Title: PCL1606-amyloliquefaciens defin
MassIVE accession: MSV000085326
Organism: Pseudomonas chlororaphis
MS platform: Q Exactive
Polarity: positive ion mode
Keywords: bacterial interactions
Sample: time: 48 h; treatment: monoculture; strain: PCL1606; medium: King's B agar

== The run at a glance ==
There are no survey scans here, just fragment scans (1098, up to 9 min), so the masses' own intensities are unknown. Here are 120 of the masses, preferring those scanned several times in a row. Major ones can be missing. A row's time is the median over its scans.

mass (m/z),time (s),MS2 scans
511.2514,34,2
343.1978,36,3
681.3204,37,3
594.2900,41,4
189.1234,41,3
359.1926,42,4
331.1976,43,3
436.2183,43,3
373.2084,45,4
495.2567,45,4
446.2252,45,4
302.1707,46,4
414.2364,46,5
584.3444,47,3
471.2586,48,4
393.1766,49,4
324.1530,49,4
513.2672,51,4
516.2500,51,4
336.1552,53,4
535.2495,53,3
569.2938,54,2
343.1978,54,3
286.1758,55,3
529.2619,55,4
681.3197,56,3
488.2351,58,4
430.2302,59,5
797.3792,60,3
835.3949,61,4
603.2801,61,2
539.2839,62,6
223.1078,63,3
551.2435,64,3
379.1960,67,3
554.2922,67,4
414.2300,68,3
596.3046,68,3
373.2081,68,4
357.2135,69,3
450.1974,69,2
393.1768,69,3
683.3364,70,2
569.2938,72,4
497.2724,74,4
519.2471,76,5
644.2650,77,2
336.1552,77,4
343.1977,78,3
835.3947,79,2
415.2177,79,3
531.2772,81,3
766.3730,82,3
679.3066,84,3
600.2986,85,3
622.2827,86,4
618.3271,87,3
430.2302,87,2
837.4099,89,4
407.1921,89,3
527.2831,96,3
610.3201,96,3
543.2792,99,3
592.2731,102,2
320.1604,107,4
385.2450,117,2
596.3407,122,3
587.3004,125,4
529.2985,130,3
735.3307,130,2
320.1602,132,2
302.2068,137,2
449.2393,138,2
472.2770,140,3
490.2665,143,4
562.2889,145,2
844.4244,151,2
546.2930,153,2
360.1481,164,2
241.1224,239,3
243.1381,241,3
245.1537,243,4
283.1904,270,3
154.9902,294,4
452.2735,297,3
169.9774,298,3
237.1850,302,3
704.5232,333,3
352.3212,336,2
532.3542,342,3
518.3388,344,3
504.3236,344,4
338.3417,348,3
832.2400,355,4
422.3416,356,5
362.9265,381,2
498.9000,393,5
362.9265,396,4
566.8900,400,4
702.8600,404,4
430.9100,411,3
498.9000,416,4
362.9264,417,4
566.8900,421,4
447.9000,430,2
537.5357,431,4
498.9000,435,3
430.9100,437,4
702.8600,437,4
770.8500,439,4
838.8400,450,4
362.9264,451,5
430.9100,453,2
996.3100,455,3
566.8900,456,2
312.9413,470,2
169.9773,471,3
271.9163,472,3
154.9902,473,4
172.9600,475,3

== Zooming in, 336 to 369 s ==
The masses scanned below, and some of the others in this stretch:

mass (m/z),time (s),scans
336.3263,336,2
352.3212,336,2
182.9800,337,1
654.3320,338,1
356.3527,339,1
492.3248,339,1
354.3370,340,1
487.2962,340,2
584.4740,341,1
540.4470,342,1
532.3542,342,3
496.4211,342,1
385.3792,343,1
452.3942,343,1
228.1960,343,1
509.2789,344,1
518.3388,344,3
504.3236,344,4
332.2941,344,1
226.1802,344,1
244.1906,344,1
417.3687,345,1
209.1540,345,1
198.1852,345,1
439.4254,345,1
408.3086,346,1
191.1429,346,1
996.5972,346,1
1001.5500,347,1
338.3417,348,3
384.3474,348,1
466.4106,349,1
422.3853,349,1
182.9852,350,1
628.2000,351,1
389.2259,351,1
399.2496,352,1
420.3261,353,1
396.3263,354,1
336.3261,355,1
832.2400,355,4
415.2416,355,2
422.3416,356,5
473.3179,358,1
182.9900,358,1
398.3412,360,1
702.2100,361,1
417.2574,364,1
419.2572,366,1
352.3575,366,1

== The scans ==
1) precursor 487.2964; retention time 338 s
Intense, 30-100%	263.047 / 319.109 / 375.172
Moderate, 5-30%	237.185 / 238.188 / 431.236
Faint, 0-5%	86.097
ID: [M+H]+ of C29H43O4P; best candidate, uncertain: CC(C)(C)c1cc2c(c(C(C)(C)C)c1)OP(=O)(O)Oc1c(cc(C(C)(C)C)cc1C(C)(C)C)C2. Confidence 0.54. Class: Organic phosphoric acids and derivatives.
Assigned peaks:
263.047 = C13H12O4P+
319.109 = C17H20O4P+ (C12H24 lost)
375.172 = C21H28O4P+ (C8H16 lost)
431.236 = C25H36O4P+ (C4H8 lost)
Chance of each structure for C29H43O4P [M+H]+:
CC(C)(C)c1cc2c(c(C(C)(C)C)c1)OP(=O)(O)Oc1c(cc(C(C)(C)C)cc1C(C)(C)C)C2: 54%
CC(C)(C)c1ccc2c(C(C)(C)C)c1Cc1c(C(C)(C)C)ccc(c1C(C)(C)C)OP(=O)(O)O2: 4%
COP1(=O)Oc2c(cc(C(C)(C)C)cc2C(C)(C)C)-c2cc(C(C)(C)C)cc(C(C)(C)C)c2O1: 4%
CC(C)(C)c1cc2c(c(C(C)(C)C)c1)Cc1c(cc(C(C)(C)C)cc1C(C)(C)C)OP(=O)(O)O2: 4%
not listed: 34%

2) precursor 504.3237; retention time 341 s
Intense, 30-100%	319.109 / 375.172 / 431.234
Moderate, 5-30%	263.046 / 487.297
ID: Appears at about the same time as scan 1, and together they fit one molecule, C29H43O4P, as [M+H]+ there and [M+NH4]+ here. [M+NH4]+ of C29H43O4P; best candidate, uncertain: CC(C)(C)c1cc2c(c(C(C)(C)C)c1)OP(=O)(O)Oc1c(cc(C(C)(C)C)cc1C(C)(C)C)C2. Confidence 0.63.
Assigned peaks:
263.046 = C13H12O4P+
319.109 = C17H20O4P+ (C12H27N lost)
375.172 = C21H28O4P+ (C8H19N lost)
431.234 = C25H36O4P+ (C4H11N lost)
487.297 = C29H44O4P+ (NH3 lost)
Chance of each structure for C29H43O4P [M+NH4]+:
CC(C)(C)c1cc2c(c(C(C)(C)C)c1)OP(=O)(O)Oc1c(cc(C(C)(C)C)cc1C(C)(C)C)C2: 63%
not listed: 37%

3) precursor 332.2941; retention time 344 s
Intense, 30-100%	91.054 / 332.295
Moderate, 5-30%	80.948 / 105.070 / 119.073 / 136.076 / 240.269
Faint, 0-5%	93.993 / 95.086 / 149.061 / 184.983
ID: The ion is C22H38NO+. Confidence 0.98.
Assigned peaks:
91.054 = C7H7+
95.086 = C7H11+
105.070 = C8H9+
119.073 = C8H9N+•
136.076 = C8H10NO+ (C14H28 lost)
240.269 = C16H34N+ (C6H4O lost)
332.295 = C22H38NO+ precursor
Chance of each structure for C22H37NO [M+H]+:
2-phenyl-N-tetradecylacetamide, CCCCCCCCCCCCCCNC(=O)Cc1ccccc1: 20%
N-Benzylpentadecanamide, CCCCCCCCCCCCCCC(=O)NCc1ccccc1: 5%
N-pentadecylbenzamide, CCCCCCCCCCCCCCCNC(=O)c1ccccc1: 4%
not listed: 71%

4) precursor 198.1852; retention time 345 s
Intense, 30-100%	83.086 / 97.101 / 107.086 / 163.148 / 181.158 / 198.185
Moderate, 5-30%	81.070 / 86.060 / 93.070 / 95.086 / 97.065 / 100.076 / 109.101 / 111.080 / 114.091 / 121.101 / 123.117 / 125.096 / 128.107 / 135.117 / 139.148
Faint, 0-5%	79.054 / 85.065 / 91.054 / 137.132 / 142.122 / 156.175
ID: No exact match. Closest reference: 3-hydroxylauric acid, CCCCCCCCCC(O)CC(=O)O ([M+H-H2O]+ 199.1693), shifted by -0.9840 (+HN -O). That gives C12H24NO+. Probably O replaced by NH (such as acid to amide); the site is not known.
Assigned peaks:
79.054 = C6H7+
81.070 = C6H9+ (C6H15NO lost)
83.086 = C6H11+ (C6H13NO lost)
85.065 = C5H9O+ (C7H15N lost)
86.060 = C4H8NO+ (C8H16 lost)
93.070 = C7H9+
95.086 = C7H11+ (C5H13NO lost)
97.065 = C6H9O+ (C6H15N lost)
97.101 = C7H13+ (C5H11NO lost)
100.076 = C5H10NO+ (C7H14 lost)
107.086 = C8H11+
109.101 = C8H13+ (C4H11NO lost)
111.080 = C7H11O+ (C5H13N lost)
114.091 = C6H12NO+ (C6H12 lost)
121.101 = C9H13+
123.117 = C9H15+ (C3H9NO lost)
125.096 = C8H13O+ (C4H11N lost)
128.107 = C7H14NO+ (C5H10 lost)
135.117 = C10H15+
137.132 = C10H17+ (C2H7NO lost)
139.148 = C10H19+ (C2H5NO lost)
142.122 = C8H16NO+ (C4H8 lost)
163.148 = C12H19+ (H2O + NH3 lost)
181.158 = C12H21O+ (NH3 lost)
198.185 = C12H24NO+ precursor

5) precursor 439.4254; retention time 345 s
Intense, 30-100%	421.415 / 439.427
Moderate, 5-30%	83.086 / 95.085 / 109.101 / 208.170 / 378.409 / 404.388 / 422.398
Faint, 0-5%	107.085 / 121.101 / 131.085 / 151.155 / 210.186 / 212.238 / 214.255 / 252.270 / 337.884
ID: Likely formula C27H54N2O2 ([M+H]+, ion C27H55N2O2+). Confidence 0.89.
Assigned peaks:
83.086 = C6H11+
95.085 = C7H11+
107.085 = C8H11+
109.101 = C8H13+
208.170 = C13H22NO+
210.186 = C13H24NO+
212.238 = C14H30N+
252.270 = C17H34N+ (C10H21NO2 lost)
378.409 = C26H52N+ (CH3NO2 lost)
404.388 = C27H50NO+ (H2O + NH3 lost)
421.415 = C27H53N2O+ (H2O lost)
422.398 = C27H52NO2+ (NH3 lost)
439.427 = C27H55N2O2+ precursor

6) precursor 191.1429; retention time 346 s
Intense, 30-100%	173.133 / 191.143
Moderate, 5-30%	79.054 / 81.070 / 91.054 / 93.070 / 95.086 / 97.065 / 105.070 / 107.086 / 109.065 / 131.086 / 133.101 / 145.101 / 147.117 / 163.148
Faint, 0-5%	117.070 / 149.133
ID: The ion is C13H19O+. Confidence 1.00.
Assigned peaks:
79.054 = C6H7+ (C7H12O lost)
81.070 = C6H9+ (C7H10O lost)
91.054 = C7H7+ (C6H12O lost)
93.070 = C7H9+ (C6H10O lost)
95.086 = C7H11+ (C6H8O lost)
97.065 = C6H9O+ (C7H10 lost)
105.070 = C8H9+ (C5H10O lost)
107.086 = C8H11+ (C5H8O lost)
109.065 = C7H9O+ (C6H10 lost)
117.070 = C9H9+ (C4H10O lost)
131.086 = C10H11+ (C3H8O lost)
133.101 = C10H13+ (C3H6O lost)
145.101 = C11H13+ (C2H6O lost)
147.117 = C11H15+ (C2H4O lost)
163.148 = C12H19+ (CO lost)
173.133 = C13H17+ (H2O lost)
191.143 = C13H19O+ precursor

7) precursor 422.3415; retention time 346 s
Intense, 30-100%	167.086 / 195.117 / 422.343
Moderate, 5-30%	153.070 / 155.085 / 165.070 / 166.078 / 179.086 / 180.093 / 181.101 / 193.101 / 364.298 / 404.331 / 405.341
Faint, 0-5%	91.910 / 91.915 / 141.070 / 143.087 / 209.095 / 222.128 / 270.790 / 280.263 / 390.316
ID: The ion is C29H44NO+. Confidence 0.98.
Assigned peaks:
141.070 = C11H9+
153.070 = C12H9+
155.085 = C12H11+
165.070 = C13H9+
166.078 = C13H10+•
167.086 = C13H11+
179.086 = C14H11+
180.093 = C14H12+•
181.101 = C14H13+
193.101 = C15H13+
195.117 = C15H15+
404.331 = C29H42N+ (H2O lost)
422.343 = C29H44NO+ precursor

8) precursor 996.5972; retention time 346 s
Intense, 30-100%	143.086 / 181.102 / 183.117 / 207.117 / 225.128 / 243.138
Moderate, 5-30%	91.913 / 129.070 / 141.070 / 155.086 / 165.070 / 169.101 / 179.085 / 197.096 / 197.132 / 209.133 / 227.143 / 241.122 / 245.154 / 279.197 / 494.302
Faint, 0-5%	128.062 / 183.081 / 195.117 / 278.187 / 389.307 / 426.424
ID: Small ions: 169.101 C13H13+, 155.086 C12H11+, 143.086 C11H11+, 141.070 C11H9+, 129.070 C10H9+. Formula: undetermined. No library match.

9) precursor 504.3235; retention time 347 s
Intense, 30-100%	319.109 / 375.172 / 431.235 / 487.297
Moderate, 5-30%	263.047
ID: Comes out with scan 1, and the two masses fit one molecule, C29H43O4P, as [M+H]+ there and [M+NH4]+ here. [M+NH4]+ of C29H43O4P; best candidate, uncertain: CC(C)(C)c1cc2c(c(C(C)(C)C)c1)OP(=O)(O)Oc1c(cc(C(C)(C)C)cc1C(C)(C)C)C2. Confidence 0.63.
Assigned peaks:
263.047 = C13H12O4P+
319.109 = C17H20O4P+ (C12H27N lost)
375.172 = C21H28O4P+ (C8H19N lost)
431.235 = C25H36O4P+ (C4H11N lost)
487.297 = C29H44O4P+ (NH3 lost)
Chance of each structure for C29H43O4P [M+NH4]+:
CC(C)(C)c1cc2c(c(C(C)(C)C)c1)OP(=O)(O)Oc1c(cc(C(C)(C)C)cc1C(C)(C)C)C2: 63%
not listed: 37%

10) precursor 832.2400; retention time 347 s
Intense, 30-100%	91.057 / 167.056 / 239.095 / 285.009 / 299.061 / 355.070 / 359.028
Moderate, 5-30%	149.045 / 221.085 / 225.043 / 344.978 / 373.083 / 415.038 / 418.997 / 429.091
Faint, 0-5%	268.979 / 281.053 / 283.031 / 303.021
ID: Reads as siloxane background ion. Confidence 0.95.

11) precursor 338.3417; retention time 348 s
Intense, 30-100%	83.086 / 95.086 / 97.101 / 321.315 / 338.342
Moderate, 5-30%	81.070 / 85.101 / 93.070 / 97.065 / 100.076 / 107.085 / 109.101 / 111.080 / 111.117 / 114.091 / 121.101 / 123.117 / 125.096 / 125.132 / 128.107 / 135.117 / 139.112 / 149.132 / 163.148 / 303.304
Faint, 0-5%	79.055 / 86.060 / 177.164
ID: The ion is C22H44NO+. Confidence 1.00. Class: Fatty Acyls.
Assigned peaks:
79.055 = C6H7+
81.070 = C6H9+
83.086 = C6H11+
85.101 = C6H13+
86.060 = C4H8NO+
93.070 = C7H9+
95.086 = C7H11+
97.065 = C6H9O+
97.101 = C7H13+
100.076 = C5H10NO+
107.085 = C8H11+
109.101 = C8H13+
111.080 = C7H11O+
111.117 = C8H15+
114.091 = C6H12NO+
121.101 = C9H13+
123.117 = C9H15+
125.096 = C8H13O+
125.132 = C9H17+
128.107 = C7H14NO+
135.117 = C10H15+
139.112 = C9H15O+ (C13H29N lost)
149.132 = C11H17+
163.148 = C12H19+
177.164 = C13H21+
303.304 = C22H39+ (H2O + NH3 lost)
321.315 = C22H41O+ (NH3 lost)
338.342 = C22H44NO+ precursor

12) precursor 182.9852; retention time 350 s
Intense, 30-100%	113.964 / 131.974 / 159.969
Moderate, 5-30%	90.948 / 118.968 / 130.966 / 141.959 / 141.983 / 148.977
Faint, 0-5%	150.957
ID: Reads as inorganic or metal-containing ion. Confidence 0.80.

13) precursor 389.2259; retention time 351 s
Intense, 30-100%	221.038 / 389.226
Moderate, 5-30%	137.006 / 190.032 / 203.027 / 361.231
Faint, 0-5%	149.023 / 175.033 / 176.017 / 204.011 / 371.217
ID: Best ion formula, uncertain: C22H33N2O2S+. Confidence 0.53.
Assigned peaks:
137.006 = C7H5OS+
175.033 = C9H7N2S+
190.032 = C10H8NOS+ (C12H25NO lost)
203.027 = C10H7N2OS+ (C12H26O lost)
221.038 = C10H9N2O2S+ (C12H24 lost)
361.231 = C21H33N2OS+ (CO lost)
389.226 = C22H33N2O2S+ precursor

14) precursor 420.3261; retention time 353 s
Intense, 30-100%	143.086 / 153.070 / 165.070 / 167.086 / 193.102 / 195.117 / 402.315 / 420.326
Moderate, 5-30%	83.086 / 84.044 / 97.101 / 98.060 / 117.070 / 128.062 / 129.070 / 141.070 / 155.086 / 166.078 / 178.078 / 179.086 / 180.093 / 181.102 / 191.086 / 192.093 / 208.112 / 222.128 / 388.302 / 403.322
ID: Level 4: C29H41NO | [M+H]+.
Assigned peaks:
83.086 = C6H11+
84.044 = C4H6NO+
97.101 = C7H13+
98.060 = C5H8NO+
117.070 = C9H9+
129.070 = C10H9+
141.070 = C11H9+
143.086 = C11H11+
153.070 = C12H9+
155.086 = C12H11+
165.070 = C13H9+
166.078 = C13H10+•
167.086 = C13H11+
178.078 = C14H10+•
179.086 = C14H11+
180.093 = C14H12+•
181.102 = C14H13+
191.086 = C15H11+
193.102 = C15H13+
195.117 = C15H15+
208.112 = C15H14N+
222.128 = C16H16N+ (C13H26O lost)
388.302 = C28H38N+ (CH4O lost)
402.315 = C29H40N+ (H2O lost)
403.322 = C29H41N+•
420.326 = C29H42NO+ precursor

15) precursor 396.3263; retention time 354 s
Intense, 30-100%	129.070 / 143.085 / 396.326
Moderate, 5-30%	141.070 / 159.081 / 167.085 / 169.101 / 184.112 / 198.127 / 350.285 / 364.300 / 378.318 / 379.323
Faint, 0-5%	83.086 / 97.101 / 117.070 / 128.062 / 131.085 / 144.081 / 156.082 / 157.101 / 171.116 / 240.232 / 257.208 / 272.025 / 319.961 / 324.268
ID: The ion is C27H42NO+. Confidence 0.99.
Assigned peaks:
83.086 = C6H11+
97.101 = C7H13+
117.070 = C9H9+
129.070 = C10H9+
131.085 = C10H11+
141.070 = C11H9+
143.085 = C11H11+
144.081 = C10H10N+
157.101 = C12H13+
159.081 = C11H11O+
167.085 = C13H11+
169.101 = C13H13+
171.116 = C13H15+
184.112 = C13H14N+
198.127 = C14H16N+ (C13H26O lost)
240.232 = C15H30NO+ (C12H12 lost)
324.268 = C23H34N+ (C4H8O lost)
350.285 = C25H36N+ (C2H6O lost)
364.300 = C26H38N+ (CH4O lost)
379.323 = C27H41N+•
396.326 = C27H42NO+ precursor

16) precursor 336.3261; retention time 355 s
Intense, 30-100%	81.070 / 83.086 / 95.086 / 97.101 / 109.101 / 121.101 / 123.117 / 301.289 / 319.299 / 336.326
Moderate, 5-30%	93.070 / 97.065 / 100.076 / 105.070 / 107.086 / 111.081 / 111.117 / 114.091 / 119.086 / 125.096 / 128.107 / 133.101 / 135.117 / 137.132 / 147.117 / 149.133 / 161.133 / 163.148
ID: Likely formula C22H41NO ([M+H]+, ion C22H42NO+). Confidence 0.95.
Assigned peaks:
81.070 = C6H9+
83.086 = C6H11+
93.070 = C7H9+
95.086 = C7H11+
97.065 = C6H9O+
97.101 = C7H13+
100.076 = C5H10NO+
105.070 = C8H9+
107.086 = C8H11+
109.101 = C8H13+
111.081 = C7H11O+
111.117 = C8H15+
114.091 = C6H12NO+
119.086 = C9H11+
121.101 = C9H13+
123.117 = C9H15+
125.096 = C8H13O+
128.107 = C7H14NO+
133.101 = C10H13+
135.117 = C10H15+
137.132 = C10H17+ (C12H25NO lost)
147.117 = C11H15+
149.133 = C11H17+ (C11H25NO lost)
161.133 = C12H17+
163.148 = C12H19+ (C10H23NO lost)
301.289 = C22H37+ (H2O + NH3 lost)
319.299 = C22H39O+ (NH3 lost)
336.326 = C22H42NO+ precursor

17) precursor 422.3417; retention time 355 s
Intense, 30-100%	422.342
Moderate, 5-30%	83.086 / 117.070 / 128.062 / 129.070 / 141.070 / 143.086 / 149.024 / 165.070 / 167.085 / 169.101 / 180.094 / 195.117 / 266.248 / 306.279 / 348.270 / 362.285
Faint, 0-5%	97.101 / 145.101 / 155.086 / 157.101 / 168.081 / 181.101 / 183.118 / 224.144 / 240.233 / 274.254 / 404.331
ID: Best ion formula, uncertain: C29H44NO+. Confidence 0.65.
Assigned peaks:
83.086 = C6H11+
97.101 = C7H13+
117.070 = C9H9+
128.062 = C10H8+•
129.070 = C10H9+
141.070 = C11H9+
143.086 = C11H11+
145.101 = C11H13+
155.086 = C12H11+
157.101 = C12H13+
165.070 = C13H9+
167.085 = C13H11+
168.081 = C12H10N+
169.101 = C13H13+
180.094 = C14H12+•
181.101 = C14H13+
183.118 = C14H15+
195.117 = C15H15+
224.144 = C16H18N+ (C13H26O lost)
240.233 = C15H30NO+ (C14H14 lost)
266.248 = C17H32NO+ (C12H12 lost)
274.254 = C19H32N+ (C10H12O lost)
306.279 = C20H36NO+ (C9H8 lost)
348.270 = C25H34N+ (C4H10O lost)
362.285 = C26H36N+ (C3H8O lost)
404.331 = C29H42N+ (H2O lost)
422.342 = C29H44NO+ precursor

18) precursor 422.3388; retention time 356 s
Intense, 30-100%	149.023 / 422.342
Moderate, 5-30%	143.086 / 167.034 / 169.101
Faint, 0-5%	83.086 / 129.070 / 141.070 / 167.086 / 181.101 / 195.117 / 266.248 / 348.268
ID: Small ions: 169.101 C13H13+, 143.086 C11H11+. Tentative formulas, best first: C22H49NO4P+ 0.09. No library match.

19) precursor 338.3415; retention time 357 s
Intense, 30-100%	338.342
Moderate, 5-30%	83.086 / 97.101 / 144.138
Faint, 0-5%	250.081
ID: The ion is C22H44NO+. Confidence 0.96.
Assigned peaks:
83.086 = C6H11+
97.101 = C7H13+
144.138 = C8H18NO+ (C14H26 lost)
338.342 = C22H44NO+ precursor
Chance of each structure for C22H43NO [M+H]+:
4-[(Z)-octadec-9-enyl]morpholine, CCCCCCCCC=CCCCCCCCCN1CCOCC1: 15%
N-(12-methyltridec-12-enyl)octanamide, C=C(C)CCCCCCCCCCCNC(=O)CCCCCCC: 3%
not listed: 82%

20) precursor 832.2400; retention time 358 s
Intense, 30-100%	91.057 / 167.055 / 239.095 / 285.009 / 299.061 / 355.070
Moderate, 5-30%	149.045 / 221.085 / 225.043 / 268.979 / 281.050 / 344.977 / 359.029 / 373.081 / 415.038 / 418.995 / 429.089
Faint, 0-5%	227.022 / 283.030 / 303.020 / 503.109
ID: Reads as siloxane background ion. Confidence 0.95.

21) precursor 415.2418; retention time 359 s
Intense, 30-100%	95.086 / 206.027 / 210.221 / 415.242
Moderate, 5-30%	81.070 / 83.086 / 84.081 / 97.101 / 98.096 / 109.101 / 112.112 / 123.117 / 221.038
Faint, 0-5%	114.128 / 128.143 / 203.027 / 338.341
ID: Small ions: 123.117 C9H15+, 112.112 C7H14N+, 109.101 C8H13+, 98.096 C6H12N+, 97.101 C7H13+, 95.086 C7H11+, 84.081 C5H10N+, 83.086 C6H11+, 81.070 C6H9+. Tentative formulas, best first: C24H35N2O2S+ 0.12. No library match.

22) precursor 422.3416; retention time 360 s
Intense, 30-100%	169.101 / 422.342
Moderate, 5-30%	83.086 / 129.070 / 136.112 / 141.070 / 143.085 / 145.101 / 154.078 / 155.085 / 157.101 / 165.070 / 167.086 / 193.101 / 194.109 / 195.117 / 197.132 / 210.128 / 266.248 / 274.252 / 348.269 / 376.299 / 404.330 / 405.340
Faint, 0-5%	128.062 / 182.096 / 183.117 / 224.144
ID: Best ion formula, uncertain: C29H44NO+. Confidence 0.65.
Assigned peaks:
83.086 = C6H11+
128.062 = C10H8+•
129.070 = C10H9+
136.112 = C9H14N+
141.070 = C11H9+
143.085 = C11H11+
145.101 = C11H13+
154.078 = C12H10+•
155.085 = C12H11+
157.101 = C12H13+
165.070 = C13H9+
167.086 = C13H11+
169.101 = C13H13+
182.096 = C13H12N+
183.117 = C14H15+
193.101 = C15H13+
194.109 = C15H14+•
195.117 = C15H15+
197.132 = C15H17+
210.128 = C15H16N+
224.144 = C16H18N+ (C13H26O lost)
266.248 = C17H32NO+ (C12H12 lost)
274.252 = C19H32N+ (C10H12O lost)
348.269 = C25H34N+ (C4H10O lost)
376.299 = C27H38N+ (C2H6O lost)
404.330 = C29H42N+ (H2O lost)
405.340 = C29H43N+•
422.342 = C29H44NO+ precursor

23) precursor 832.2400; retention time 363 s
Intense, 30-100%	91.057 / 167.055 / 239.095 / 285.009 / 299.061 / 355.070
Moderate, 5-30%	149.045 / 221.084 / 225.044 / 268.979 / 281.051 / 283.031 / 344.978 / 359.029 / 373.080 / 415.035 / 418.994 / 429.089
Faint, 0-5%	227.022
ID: Reads as siloxane background ion. Confidence 0.95.

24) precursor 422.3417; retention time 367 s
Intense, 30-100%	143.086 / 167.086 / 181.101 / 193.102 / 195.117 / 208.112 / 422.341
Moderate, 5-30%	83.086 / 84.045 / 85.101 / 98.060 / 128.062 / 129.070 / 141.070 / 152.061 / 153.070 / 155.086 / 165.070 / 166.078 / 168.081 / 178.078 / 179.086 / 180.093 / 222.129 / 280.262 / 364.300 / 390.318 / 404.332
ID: The ion is C29H44NO+. Confidence 0.98.
Assigned peaks:
83.086 = C6H11+
84.045 = C4H6NO+
85.101 = C6H13+
98.060 = C5H8NO+
128.062 = C10H8+•
129.070 = C10H9+
141.070 = C11H9+
143.086 = C11H11+
153.070 = C12H9+
155.086 = C12H11+
165.070 = C13H9+
166.078 = C13H10+•
167.086 = C13H11+
178.078 = C14H10+•
179.086 = C14H11+
180.093 = C14H12+•
181.101 = C14H13+
193.102 = C15H13+
195.117 = C15H15+
208.112 = C15H14N+
222.129 = C16H16N+
280.262 = C18H34NO+ (C11H10 lost)
364.300 = C26H38N+ (C3H6O lost)
390.318 = C28H40N+ (CH4O lost)
404.332 = C29H42N+ (H2O lost)
422.341 = C29H44NO+ precursor

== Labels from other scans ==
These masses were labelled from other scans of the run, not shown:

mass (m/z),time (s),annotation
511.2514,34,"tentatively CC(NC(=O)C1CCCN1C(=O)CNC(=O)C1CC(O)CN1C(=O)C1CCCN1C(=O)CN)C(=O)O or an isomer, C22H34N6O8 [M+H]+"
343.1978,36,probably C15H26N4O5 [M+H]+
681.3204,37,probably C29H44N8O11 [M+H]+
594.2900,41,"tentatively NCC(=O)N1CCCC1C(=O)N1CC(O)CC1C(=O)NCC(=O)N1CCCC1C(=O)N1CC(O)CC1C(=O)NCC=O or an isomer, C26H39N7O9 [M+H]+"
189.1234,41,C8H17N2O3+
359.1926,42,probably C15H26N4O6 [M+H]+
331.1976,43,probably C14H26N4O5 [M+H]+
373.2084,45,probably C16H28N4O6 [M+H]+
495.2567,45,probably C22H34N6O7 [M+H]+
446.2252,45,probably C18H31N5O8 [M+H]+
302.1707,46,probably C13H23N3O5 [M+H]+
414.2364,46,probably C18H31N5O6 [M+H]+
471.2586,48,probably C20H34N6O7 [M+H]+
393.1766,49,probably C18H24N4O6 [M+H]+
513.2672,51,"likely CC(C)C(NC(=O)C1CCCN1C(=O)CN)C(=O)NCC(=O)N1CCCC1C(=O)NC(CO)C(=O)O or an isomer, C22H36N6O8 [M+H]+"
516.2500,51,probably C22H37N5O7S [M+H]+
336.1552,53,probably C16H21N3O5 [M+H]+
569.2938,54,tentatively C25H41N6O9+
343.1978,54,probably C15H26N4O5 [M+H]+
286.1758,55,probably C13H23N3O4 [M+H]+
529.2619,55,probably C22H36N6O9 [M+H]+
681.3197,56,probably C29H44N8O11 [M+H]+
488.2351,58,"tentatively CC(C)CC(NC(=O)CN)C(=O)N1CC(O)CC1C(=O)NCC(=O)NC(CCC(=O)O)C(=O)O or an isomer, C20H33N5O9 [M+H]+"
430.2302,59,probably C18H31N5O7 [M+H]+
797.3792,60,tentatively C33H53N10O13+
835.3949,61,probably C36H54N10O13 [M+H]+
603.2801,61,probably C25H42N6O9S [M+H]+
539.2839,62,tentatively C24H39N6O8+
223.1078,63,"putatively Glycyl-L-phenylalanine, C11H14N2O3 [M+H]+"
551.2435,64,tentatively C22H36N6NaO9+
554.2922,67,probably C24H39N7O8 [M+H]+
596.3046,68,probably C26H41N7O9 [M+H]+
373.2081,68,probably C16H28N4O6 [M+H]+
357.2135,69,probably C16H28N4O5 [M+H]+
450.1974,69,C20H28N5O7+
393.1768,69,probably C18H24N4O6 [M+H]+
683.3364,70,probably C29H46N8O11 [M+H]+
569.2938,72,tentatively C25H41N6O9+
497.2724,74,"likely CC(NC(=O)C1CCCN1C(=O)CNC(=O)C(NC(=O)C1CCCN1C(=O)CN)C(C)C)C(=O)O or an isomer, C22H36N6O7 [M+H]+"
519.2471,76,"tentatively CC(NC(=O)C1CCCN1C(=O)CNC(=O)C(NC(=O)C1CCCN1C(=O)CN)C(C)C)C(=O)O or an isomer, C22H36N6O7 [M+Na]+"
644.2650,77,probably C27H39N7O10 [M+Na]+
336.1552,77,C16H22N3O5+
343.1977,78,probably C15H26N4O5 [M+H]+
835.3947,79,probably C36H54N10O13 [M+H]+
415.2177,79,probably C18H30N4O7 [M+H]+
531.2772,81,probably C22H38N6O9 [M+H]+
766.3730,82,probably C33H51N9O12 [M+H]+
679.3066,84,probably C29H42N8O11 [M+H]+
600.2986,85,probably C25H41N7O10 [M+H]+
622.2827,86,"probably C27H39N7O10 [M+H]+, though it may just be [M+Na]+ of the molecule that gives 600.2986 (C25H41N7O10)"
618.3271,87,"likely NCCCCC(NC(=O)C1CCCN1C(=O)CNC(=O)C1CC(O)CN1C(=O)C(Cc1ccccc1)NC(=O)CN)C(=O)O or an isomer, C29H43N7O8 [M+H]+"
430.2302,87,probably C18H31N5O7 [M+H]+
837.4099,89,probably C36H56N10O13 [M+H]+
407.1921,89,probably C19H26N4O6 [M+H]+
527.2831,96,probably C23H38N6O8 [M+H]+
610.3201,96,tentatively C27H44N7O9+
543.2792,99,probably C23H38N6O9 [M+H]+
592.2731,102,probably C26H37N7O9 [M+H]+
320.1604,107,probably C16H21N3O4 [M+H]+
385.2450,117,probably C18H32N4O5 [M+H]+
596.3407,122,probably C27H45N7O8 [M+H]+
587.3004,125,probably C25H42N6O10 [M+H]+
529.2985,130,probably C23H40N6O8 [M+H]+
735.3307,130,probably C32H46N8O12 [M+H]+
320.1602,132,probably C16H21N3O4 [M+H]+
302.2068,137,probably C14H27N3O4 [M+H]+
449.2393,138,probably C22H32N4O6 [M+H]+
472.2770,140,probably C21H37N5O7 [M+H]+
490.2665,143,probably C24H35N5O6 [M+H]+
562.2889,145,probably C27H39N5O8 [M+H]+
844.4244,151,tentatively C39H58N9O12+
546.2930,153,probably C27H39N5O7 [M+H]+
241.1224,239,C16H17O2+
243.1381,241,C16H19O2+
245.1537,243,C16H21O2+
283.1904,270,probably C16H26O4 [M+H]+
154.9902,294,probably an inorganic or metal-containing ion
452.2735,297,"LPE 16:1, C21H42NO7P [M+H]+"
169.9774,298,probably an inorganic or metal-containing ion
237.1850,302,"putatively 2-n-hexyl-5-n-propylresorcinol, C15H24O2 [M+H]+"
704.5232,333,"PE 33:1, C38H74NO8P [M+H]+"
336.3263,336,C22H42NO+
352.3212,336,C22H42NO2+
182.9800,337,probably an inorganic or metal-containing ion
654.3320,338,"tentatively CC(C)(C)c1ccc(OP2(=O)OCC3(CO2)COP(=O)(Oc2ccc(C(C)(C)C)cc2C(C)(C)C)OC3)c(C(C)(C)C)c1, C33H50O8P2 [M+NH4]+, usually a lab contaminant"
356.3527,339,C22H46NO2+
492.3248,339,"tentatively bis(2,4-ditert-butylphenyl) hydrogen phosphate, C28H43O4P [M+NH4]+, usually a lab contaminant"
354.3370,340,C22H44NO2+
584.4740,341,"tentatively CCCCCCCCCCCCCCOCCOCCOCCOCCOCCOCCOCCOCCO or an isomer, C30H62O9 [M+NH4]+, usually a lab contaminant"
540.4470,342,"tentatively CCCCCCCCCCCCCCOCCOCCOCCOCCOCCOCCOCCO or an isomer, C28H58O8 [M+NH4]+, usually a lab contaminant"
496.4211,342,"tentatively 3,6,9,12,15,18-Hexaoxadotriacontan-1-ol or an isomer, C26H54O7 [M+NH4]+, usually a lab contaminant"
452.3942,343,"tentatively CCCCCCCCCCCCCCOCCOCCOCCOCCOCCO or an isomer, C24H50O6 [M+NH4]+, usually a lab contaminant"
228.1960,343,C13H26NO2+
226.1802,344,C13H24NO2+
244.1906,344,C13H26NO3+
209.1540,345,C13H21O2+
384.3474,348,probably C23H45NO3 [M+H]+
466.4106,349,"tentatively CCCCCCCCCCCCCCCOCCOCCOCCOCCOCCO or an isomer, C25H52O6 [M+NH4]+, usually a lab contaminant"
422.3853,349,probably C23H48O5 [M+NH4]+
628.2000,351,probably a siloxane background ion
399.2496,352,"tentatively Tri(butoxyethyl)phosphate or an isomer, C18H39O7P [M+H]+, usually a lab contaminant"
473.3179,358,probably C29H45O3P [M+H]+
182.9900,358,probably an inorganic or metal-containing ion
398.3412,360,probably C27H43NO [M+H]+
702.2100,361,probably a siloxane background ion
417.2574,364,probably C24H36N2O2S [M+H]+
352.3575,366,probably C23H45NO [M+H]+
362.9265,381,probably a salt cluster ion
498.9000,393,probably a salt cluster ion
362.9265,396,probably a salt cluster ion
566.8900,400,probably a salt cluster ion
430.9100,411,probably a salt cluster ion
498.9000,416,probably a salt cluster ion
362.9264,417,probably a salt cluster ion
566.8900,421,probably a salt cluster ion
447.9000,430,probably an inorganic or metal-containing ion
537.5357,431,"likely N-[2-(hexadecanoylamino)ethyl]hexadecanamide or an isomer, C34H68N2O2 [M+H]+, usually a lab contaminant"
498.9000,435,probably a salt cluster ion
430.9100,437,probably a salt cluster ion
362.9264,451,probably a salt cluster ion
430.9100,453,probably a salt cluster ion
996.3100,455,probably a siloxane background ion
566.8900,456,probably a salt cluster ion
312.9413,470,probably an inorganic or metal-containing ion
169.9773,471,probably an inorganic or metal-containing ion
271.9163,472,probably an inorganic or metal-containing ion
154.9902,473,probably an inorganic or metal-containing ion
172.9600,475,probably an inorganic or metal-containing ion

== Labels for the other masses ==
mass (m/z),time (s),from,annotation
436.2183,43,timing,probably [M+Na]+ of the molecule that gives 414.2364 (C18H31N5O6)
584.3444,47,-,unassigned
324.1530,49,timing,probably [M+Na]+ of the molecule that gives 302.1707 (C13H23N3O5)
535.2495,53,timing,probably [M+Na]+ of the molecule that gives 513.2672 (C22H36N6O8)
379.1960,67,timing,probably [M+Na]+ of the molecule that gives 357.2135 (C16H28N4O5)
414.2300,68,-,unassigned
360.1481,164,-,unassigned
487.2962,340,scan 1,"tentatively CC(C)(C)c1cc2c(c(C(C)(C)C)c1)OP(=O)(O)Oc1c(cc(C(C)(C)C)cc1C(C)(C)C)C2, C29H43O4P [M+H]+, usually a lab contaminant"
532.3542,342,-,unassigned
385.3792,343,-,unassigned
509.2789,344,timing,"probably [M+Na]+ of the molecule that gives 487.2962 (C29H43O4P), usually a lab contaminant"
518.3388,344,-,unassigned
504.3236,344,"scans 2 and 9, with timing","probably [M+NH4]+ of the molecule that gives 487.2962 (C29H43O4P), usually a lab contaminant"
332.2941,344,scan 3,C22H38NO+
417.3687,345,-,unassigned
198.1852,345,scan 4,C12H24NO+
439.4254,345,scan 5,probably C27H54N2O2 [M+H]+
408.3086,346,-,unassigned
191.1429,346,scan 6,C13H19O+
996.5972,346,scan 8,unassigned
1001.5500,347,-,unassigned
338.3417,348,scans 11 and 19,C22H44NO+
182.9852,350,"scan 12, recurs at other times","probably an inorganic or metal-containing ion (perhaps background, or a peak's tail)"
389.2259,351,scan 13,tentatively C22H33N2O2S+
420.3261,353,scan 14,probably C29H41NO [M+H]+
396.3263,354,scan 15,C27H42NO+
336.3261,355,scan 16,probably C22H41NO [M+H]+
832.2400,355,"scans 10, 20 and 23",probably a siloxane background ion
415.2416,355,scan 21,unassigned
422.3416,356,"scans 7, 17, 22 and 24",C29H44NO+
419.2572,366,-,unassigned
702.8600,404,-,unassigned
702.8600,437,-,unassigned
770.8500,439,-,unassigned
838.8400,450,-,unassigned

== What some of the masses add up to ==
- At 46 s, 2 masses probably come from one molecule, C13H23N3O5: 302.1707 [M+H]+ and 324.1530 [M+Na]+.
- At 46 s, 2 masses probably come from one molecule, C18H31N5O6: 414.2364 [M+H]+ and 436.2183 [M+Na]+.
- At 51 s, 2 masses probably come from one molecule, likely CC(C)C(NC(=O)C1CCCN1C(=O)CN)C(=O)NCC(=O)N1CCCC1C(=O)NC(CO)C(=O)O or an isomer (C22H36N6O8): 513.2672 [M+H]+ and 535.2495 [M+Na]+.
- At 69 s, 2 masses probably come from one molecule, C16H28N4O5: 357.2135 [M+H]+ and 379.1960 [M+Na]+.
- At 340 s, 3 masses probably come from one molecule, tentatively CC(C)(C)c1cc2c(c(C(C)(C)C)c1)OP(=O)(O)Oc1c(cc(C(C)(C)C)cc1C(C)(C)C)C2 (C29H43O4P), usually a lab contaminant: 487.2962 [M+H]+, 509.2789 [M+Na]+ and 504.3236 [M+NH4]+.